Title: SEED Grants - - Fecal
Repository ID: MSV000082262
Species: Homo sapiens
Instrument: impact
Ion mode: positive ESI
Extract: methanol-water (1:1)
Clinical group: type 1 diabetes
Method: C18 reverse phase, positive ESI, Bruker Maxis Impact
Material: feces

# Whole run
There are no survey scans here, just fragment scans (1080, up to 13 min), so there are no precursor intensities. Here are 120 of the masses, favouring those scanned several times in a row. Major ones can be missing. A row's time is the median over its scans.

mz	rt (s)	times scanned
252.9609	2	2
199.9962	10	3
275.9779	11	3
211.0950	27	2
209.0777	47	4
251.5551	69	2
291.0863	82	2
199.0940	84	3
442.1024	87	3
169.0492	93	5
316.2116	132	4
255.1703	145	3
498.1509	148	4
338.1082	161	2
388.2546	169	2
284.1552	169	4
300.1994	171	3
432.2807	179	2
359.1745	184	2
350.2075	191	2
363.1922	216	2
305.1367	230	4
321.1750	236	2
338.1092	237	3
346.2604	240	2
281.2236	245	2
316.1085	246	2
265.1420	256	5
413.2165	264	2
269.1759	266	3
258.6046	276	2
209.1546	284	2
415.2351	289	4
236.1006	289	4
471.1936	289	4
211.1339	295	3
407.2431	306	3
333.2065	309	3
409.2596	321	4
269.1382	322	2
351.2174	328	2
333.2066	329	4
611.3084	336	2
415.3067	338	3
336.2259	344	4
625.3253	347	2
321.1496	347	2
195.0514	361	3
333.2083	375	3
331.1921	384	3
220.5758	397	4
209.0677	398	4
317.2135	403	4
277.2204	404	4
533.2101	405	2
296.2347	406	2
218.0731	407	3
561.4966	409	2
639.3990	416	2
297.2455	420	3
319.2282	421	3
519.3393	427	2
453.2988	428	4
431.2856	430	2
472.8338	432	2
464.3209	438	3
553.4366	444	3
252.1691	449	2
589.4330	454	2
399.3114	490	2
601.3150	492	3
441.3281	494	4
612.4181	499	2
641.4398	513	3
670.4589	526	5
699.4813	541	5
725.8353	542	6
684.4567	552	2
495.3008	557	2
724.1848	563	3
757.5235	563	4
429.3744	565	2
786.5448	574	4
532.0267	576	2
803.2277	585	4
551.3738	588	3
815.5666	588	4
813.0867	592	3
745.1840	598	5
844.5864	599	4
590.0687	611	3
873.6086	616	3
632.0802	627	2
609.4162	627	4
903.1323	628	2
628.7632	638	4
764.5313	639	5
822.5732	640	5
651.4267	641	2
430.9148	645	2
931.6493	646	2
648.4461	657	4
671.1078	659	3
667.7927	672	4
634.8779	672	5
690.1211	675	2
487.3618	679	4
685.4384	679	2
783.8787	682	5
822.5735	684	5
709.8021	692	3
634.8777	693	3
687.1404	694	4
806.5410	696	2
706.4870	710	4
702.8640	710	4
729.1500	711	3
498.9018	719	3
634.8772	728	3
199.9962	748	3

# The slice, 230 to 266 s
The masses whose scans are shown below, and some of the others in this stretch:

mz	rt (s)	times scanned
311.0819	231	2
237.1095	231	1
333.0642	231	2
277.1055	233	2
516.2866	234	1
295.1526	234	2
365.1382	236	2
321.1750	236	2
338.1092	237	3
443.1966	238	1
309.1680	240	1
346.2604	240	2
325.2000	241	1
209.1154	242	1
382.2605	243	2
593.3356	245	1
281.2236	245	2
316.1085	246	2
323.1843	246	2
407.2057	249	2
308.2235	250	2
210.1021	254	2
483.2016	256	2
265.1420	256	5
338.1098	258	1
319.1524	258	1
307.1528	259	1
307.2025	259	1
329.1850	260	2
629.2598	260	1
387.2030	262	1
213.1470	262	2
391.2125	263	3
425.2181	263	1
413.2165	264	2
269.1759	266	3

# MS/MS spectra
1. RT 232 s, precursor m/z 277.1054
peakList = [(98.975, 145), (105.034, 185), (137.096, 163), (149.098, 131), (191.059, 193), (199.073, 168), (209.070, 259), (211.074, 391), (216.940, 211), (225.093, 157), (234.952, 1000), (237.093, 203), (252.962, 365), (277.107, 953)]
Reads as inorganic or metal-containing ion. This scan alone may not settle the call. (p = 0.77)

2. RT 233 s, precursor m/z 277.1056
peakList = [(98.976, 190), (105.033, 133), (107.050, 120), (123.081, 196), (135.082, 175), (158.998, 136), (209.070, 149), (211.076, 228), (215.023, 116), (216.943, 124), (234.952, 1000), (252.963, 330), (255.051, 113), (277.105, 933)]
Reads as inorganic or metal-containing ion. This scan alone may not settle the call. (p = 0.77)

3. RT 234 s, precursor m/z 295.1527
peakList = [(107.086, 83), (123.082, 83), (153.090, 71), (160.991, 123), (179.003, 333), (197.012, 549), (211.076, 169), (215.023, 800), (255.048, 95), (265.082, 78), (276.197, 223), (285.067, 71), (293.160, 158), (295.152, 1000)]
Ion formula probably C16H23O5+. This scan alone may not settle the call. Much of the strong signal is not assigned to this ion.

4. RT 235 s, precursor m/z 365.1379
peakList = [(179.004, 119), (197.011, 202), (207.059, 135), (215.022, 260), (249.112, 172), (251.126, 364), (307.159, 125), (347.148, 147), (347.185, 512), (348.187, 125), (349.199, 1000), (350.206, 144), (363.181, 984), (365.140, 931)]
The ion is C20H22NaO5+. Another ion of the same compound would help confirm this.

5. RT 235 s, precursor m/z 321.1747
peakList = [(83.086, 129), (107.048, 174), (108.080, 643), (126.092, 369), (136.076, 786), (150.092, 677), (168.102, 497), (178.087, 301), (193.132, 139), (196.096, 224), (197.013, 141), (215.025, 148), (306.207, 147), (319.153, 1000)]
Low-mass fragments fit 83.086 C6H11+. No formula scored well. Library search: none.

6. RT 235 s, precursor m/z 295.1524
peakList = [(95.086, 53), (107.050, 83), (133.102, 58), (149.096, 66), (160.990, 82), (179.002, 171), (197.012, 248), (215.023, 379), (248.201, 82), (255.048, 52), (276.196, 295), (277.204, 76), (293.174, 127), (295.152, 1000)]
Ion formula probably C16H23O5+. This scan alone may not settle the call.

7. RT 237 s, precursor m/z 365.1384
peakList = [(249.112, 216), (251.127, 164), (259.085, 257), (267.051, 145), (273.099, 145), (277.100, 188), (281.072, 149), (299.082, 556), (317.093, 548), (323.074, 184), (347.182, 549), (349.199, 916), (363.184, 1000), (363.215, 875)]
The ion is C20H22NaO5+. Another ion of the same compound would help confirm this.

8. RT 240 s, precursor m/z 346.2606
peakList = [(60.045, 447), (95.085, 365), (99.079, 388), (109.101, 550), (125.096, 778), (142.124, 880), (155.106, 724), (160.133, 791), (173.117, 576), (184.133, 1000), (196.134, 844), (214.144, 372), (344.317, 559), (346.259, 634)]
Likely formula C18H35NO5 ([M+H]+, ion C18H36NO5+). (p = 0.79).
Annotated peaks:
- m/z 60.045 C2H6NO+
- m/z 95.085 C7H11+
- m/z 99.079 C6H11O+
- m/z 109.101 C8H13+
- m/z 125.096 C8H13O+
- m/z 142.124 C8H16NO+
- m/z 155.106 C9H15O2+
- m/z 160.133 C8H18NO2+
- m/z 173.117 C9H17O3+
- m/z 184.133 C10H18NO2+
- m/z 214.144 C11H20NO3+
- m/z 346.259 C18H36NO5+ (precursor)

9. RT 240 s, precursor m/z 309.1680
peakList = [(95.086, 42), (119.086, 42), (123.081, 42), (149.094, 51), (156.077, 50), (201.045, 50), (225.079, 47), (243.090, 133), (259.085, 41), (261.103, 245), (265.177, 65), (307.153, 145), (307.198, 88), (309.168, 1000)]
Precursor loses CO2 to 265.177. No formula scored well. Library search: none.

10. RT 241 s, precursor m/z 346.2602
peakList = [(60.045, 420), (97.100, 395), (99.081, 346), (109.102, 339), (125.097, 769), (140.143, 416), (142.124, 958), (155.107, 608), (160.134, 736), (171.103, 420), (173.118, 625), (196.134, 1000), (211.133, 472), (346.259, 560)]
Likely formula C18H35NO5 ([M+H]+, ion C18H36NO5+). (p = 0.81).
Annotated peaks:
- m/z 60.045 C2H6NO+
- m/z 97.100 C7H13+
- m/z 99.081 C6H11O+
- m/z 109.102 C8H13+
- m/z 125.097 C8H13O+
- m/z 140.143 C9H18N+
- m/z 142.124 C8H16NO+
- m/z 155.107 C9H15O2+
- m/z 160.134 C8H18NO2+
- m/z 171.103 C9H15O3+
- m/z 173.118 C9H17O3+
- m/z 346.259 C18H36NO5+ (precursor)

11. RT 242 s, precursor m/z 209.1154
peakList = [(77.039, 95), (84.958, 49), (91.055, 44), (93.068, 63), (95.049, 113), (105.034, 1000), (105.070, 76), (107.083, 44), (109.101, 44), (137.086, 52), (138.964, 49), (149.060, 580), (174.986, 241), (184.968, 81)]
Likely formula C12H16O3 ([M+H]+, ion C12H17O3+). This scan alone may not settle the call. (p = 0.88).
Structure candidates for C12H16O3 [M+H]+, most likely first:
- 2-propoxyethyl benzoate, CCCOCCOC(=O)c1ccccc1, p=39%
- 2-propan-2-yloxyethyl benzoate, CC(C)OCCOC(=O)c1ccccc1, p=14%
- none of these, p=47%
Annotated peaks:
- m/z 77.039 C6H5+
- m/z 91.055 C7H7+
- m/z 95.049 C6H7O+
- m/z 105.034 C7H5O+
- m/z 105.070 C8H9+
- m/z 109.101 C8H13+
- m/z 149.060 C9H9O2+ (C3H8O lost)

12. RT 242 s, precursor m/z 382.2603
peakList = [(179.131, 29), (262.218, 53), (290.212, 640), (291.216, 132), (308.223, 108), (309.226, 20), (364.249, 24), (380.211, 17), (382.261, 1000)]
Likely formula C21H35NO5 ([M+H]+, ion C21H36NO5+). (p = 0.88).
Annotated peaks:
- m/z 262.218 C17H28NO+
- m/z 290.212 C18H28NO2+ (C3H8O3 lost)
- m/z 308.223 C18H30NO3+ (C3H6O2 lost)
- m/z 382.261 C21H36NO5+ (precursor)

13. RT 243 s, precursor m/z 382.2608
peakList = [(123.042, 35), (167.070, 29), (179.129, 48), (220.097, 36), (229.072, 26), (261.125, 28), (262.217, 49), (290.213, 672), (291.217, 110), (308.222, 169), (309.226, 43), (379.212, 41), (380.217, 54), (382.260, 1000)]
Likely formula C21H35NO5 ([M+H]+, ion C21H36NO5+). This scan alone may not settle the call. (p = 0.82).
Annotated peaks:
- m/z 167.070 C9H11O3+
- m/z 179.129 C8H19O4+
- m/z 262.217 C17H28NO+
- m/z 290.213 C18H28NO2+ (C3H8O3 lost)
- m/z 308.222 C18H30NO3+ (C3H6O2 lost)
- m/z 382.260 C21H36NO5+ (precursor)

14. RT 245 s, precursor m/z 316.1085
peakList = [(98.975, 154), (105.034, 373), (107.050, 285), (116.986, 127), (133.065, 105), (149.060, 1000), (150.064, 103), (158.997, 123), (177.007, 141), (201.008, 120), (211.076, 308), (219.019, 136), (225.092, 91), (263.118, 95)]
No formula scored well. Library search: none.

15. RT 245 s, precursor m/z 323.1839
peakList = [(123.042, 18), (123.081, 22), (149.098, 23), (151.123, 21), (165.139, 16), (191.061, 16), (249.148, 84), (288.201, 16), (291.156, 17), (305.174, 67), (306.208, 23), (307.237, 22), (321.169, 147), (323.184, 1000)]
Ion formula probably C16H28NaO5+. This scan alone may not settle the call.

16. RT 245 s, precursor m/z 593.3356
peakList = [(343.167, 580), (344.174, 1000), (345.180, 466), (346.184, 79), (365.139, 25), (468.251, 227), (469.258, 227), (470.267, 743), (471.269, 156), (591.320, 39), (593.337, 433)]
Likely formula C33H44N4O6 ([M+H]+, ion C33H45N4O6+). (p = 0.98).
Structure candidates for C33H44N4O6 [M+H]+, most likely first:
- Urobilinogen, CCC1=C(C)C(Cc2[nH]c(Cc3[nH]c(CC4NC(=O)C(C)=C4CC)c(C)c3CCC(=O)O)c(CCC(=O)O)c2C)NC1=O, p=49%
- CCC1=C(C)C(Cc2[nH]c(Cc3[nH]c(CC4NC(=O)C(CC)=C4C)c(C)c3CCC(=O)O)c(CCC(=O)O)c2C)NC1=O, p=3%
- CCC=C(C)C(Cc1[nH]c(C=C2N=C(CC3NC(=O)C(C)=C3CC)C(C)=C2CCC(=O)O)c(CCC(=O)O)c1C)NC=O, p=3%
- none of these, p=45%
Annotated peaks:
- m/z 469.258 C28H37O6+
- m/z 593.337 C33H45N4O6+ (precursor)

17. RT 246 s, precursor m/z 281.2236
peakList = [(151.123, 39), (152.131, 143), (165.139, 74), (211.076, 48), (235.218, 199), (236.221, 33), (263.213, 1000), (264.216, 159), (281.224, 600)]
Likely formula C16H28N2O2 ([M+H]+, ion C16H29N2O2+). (p = 0.99).
Annotated peaks:
- m/z 165.139 C10H17N2+
- m/z 235.218 C15H27N2+ (CH2O2 lost)
- m/z 263.213 C16H27N2O+ (H2O lost)
- m/z 281.224 C16H29N2O2+ (precursor)

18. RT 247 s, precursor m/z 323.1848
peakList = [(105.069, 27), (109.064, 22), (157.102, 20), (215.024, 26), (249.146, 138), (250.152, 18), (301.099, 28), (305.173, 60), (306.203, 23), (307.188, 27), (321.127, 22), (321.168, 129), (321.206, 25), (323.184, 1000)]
Ion formula probably C16H28NaO5+. This scan alone may not settle the call. (p = 0.74).
Annotated peaks:
- m/z 157.102 C12H13+
- m/z 305.173 C16H26NaO4+ (H2O lost)
- m/z 323.184 C16H28NaO5+ (precursor)

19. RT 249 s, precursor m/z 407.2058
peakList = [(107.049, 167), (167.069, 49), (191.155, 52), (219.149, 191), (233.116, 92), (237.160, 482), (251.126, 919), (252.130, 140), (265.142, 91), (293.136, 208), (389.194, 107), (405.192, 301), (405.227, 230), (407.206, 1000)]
Likely formula C20H32O7 ([M+Na]+, ion C20H32NaO7+). This scan alone may not settle the call. (p = 0.76).
Annotated peaks:
- m/z 107.049 C7H7O+
- m/z 167.069 C7H12NaO3+
- m/z 389.194 C20H30NaO6+ (H2O lost)
- m/z 407.206 C20H32NaO7+ (precursor)

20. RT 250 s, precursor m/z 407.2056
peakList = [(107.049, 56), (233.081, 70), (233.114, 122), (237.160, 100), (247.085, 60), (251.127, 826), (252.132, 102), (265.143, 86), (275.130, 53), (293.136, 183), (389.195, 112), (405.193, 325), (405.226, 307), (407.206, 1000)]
Likely formula C20H32O7 ([M+Na]+, ion C20H32NaO7+). This scan alone may not settle the call. (p = 0.76).
Annotated peaks:
- m/z 107.049 C7H7O+
- m/z 233.081 C11H14NaO4+
- m/z 233.114 C12H18NaO3+
- m/z 247.085 C10H15O7+
- m/z 389.195 C20H30NaO6+ (H2O lost)
- m/z 407.206 C20H32NaO7+ (precursor)

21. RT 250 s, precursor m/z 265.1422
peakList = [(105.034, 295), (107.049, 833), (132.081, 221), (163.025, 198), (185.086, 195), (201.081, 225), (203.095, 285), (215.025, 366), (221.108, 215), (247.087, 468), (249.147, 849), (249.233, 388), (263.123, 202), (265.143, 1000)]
Ion formula probably C15H21O4+. This scan alone may not settle the call. Much of the strong signal is not assigned to this ion.

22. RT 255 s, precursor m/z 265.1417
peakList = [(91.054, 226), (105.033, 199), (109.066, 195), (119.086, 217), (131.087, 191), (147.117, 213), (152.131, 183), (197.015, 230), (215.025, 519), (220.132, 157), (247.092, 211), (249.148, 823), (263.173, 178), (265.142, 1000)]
The ion is C15H21O4+. This scan alone may not settle the call. Much of the strong signal is not assigned to this ion.

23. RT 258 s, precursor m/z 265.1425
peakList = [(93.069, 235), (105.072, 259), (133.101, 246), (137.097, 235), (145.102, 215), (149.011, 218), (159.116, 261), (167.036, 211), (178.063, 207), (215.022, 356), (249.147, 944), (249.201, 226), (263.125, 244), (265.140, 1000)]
Precursor loses C5H8O4 to 133.101. No formula scored well. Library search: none.

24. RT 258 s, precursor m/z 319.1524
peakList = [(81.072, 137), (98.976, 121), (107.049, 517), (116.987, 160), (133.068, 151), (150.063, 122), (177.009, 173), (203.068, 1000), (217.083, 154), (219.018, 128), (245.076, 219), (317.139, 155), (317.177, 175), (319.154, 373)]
Ion formula probably C18H23O5+. This scan alone may not settle the call. Much of the strong signal is not assigned to this ion.

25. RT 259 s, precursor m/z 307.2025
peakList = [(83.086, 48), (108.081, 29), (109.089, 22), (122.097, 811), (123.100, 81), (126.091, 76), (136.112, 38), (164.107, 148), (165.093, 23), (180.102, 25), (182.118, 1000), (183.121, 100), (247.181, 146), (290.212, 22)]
Ion formula probably C17H27N2O3+. (p = 0.51).
Annotated peaks:
- m/z 83.086 C6H11+
- m/z 122.097 C8H12N+
- m/z 126.091 C7H12NO+
- m/z 164.107 C10H14NO+
- m/z 182.118 C10H16NO2+
- m/z 247.181 C15H23N2O+ (C2H4O2 lost)

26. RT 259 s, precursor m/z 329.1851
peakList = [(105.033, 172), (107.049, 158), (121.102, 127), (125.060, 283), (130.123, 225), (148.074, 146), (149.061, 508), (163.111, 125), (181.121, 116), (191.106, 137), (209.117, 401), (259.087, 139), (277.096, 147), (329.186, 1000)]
Candidate ion formulas, none certain: C19H25N2O3+ 0.19. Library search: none.

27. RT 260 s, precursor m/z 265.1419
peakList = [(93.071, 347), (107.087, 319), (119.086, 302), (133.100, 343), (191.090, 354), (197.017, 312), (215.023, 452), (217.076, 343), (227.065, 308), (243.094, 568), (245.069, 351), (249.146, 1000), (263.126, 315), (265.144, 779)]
The ion is C15H21O4+. This scan alone may not settle the call. Much of the strong signal is not assigned to this ion.

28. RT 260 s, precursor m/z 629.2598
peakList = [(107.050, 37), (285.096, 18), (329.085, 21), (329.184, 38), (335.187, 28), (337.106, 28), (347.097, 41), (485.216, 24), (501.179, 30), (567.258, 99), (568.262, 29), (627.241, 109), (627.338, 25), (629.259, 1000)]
Candidate ion formulas, none certain: C33H41O12+ 0.23. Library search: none.

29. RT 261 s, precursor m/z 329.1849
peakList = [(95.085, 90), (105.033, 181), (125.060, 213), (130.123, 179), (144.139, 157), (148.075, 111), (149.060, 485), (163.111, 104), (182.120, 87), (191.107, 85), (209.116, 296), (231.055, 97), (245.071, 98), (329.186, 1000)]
Candidate ion formulas, none certain: C19H25N2O3+ 0.12. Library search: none.

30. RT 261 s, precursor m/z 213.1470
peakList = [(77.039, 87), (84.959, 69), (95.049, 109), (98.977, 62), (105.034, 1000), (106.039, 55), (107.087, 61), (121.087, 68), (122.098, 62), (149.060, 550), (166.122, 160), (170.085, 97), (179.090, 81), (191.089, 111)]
Ion formula probably C12H21O3+. (p = 0.81).
Annotated peaks:
- m/z 77.039 C6H5+
- m/z 95.049 C6H7O+
- m/z 105.034 C7H5O+
- m/z 107.087 C8H11+
- m/z 121.087 C5H13O3+ (C7H8 lost)

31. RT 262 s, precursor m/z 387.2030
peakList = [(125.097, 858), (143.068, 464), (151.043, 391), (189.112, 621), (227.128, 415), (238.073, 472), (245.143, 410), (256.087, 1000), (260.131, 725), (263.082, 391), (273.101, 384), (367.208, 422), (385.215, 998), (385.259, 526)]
No formula scored well. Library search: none.

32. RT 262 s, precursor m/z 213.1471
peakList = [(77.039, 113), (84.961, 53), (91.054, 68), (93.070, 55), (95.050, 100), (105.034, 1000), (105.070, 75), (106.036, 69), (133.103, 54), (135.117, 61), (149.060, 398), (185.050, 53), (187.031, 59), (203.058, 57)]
Ion formula probably C12H21O3+. This scan alone may not settle the call. (p = 0.79).
Annotated peaks:
- m/z 77.039 C6H5+
- m/z 91.054 C7H7+
- m/z 93.070 C7H9+
- m/z 95.050 C6H7O+
- m/z 105.034 C7H5O+
- m/z 105.070 C8H9+
- m/z 133.103 C10H13+
- m/z 135.117 C10H15+ (C2H6O3 lost)

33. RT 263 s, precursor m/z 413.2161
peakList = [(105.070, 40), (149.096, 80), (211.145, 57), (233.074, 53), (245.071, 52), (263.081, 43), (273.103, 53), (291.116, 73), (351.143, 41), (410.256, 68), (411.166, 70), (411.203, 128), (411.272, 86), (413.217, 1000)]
Ion formula probably C19H34NaO8+. Another ion of the same compound would help confirm this.

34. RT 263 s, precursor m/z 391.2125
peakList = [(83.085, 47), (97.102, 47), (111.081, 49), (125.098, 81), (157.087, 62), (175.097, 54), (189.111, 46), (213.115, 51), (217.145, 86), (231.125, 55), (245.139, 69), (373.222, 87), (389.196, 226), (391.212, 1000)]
Ion formula probably C20H32NaO6+. (p = 0.72).
Annotated peaks:
- m/z 83.085 C6H11+
- m/z 97.102 C7H13+
- m/z 111.081 C7H11O+
- m/z 125.098 C8H13O+
- m/z 157.087 C8H13O3+
- m/z 175.097 C8H15O4+
- m/z 189.111 C9H17O4+
- m/z 213.115 C11H17O4+
- m/z 217.145 C11H21O4+
- m/z 231.125 C11H19O5+
- m/z 391.212 C20H32NaO6+ (precursor)

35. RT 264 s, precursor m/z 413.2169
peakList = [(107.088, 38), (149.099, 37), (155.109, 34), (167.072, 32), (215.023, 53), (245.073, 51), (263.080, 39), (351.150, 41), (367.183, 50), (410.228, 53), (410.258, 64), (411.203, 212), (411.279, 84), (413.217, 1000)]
Ion formula probably C19H34NaO8+. Another ion of the same compound would help confirm this.

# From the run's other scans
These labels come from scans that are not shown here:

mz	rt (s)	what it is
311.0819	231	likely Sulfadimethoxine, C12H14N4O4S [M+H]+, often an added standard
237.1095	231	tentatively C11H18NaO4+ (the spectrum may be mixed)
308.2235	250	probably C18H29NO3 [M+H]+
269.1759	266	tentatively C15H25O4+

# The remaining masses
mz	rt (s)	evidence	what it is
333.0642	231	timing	probably [M+Na]+ of the molecule that gives 311.0819 (likely Sulfadimethoxine), often an added standard
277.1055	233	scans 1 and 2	probably an inorganic or metal-containing ion
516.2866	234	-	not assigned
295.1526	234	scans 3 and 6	tentatively C16H23O5+ (the spectrum may be mixed)
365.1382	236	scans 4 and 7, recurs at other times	probably C20H22NaO5+ (perhaps background, or a peak's tail)
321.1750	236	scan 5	not assigned
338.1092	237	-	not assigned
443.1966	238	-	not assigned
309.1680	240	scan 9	not assigned
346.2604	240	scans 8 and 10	probably C18H35NO5 [M+H]+
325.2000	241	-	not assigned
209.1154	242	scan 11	probably C12H16O3 [M+H]+
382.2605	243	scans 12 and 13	probably C21H35NO5 [M+H]+
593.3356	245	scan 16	probably C33H44N4O6 [M+H]+
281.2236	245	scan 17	probably C16H28N2O2 [M+H]+
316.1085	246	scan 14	not assigned
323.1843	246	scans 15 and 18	tentatively C16H28NaO5+
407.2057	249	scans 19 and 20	probably C20H32O7 [M+Na]+
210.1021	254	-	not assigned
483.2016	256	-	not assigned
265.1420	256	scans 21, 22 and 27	tentatively C15H21O4+ (the spectrum may be mixed)
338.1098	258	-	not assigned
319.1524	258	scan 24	tentatively C18H23O5+ (the spectrum may be mixed)
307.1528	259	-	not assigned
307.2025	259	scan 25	tentatively C17H27N2O3+
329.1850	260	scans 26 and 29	not assigned
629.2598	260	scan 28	not assigned
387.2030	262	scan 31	not assigned
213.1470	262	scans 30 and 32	tentatively C12H21O3+
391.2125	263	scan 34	tentatively C20H32NaO6+
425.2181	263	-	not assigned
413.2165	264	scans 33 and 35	tentatively C19H34NaO8+

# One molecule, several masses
- At 231 s, 2 masses probably come from one molecule, likely Sulfadimethoxine (C12H14N4O4S), often an added standard: 311.0819 [M+H]+ and 333.0642 [M+Na]+.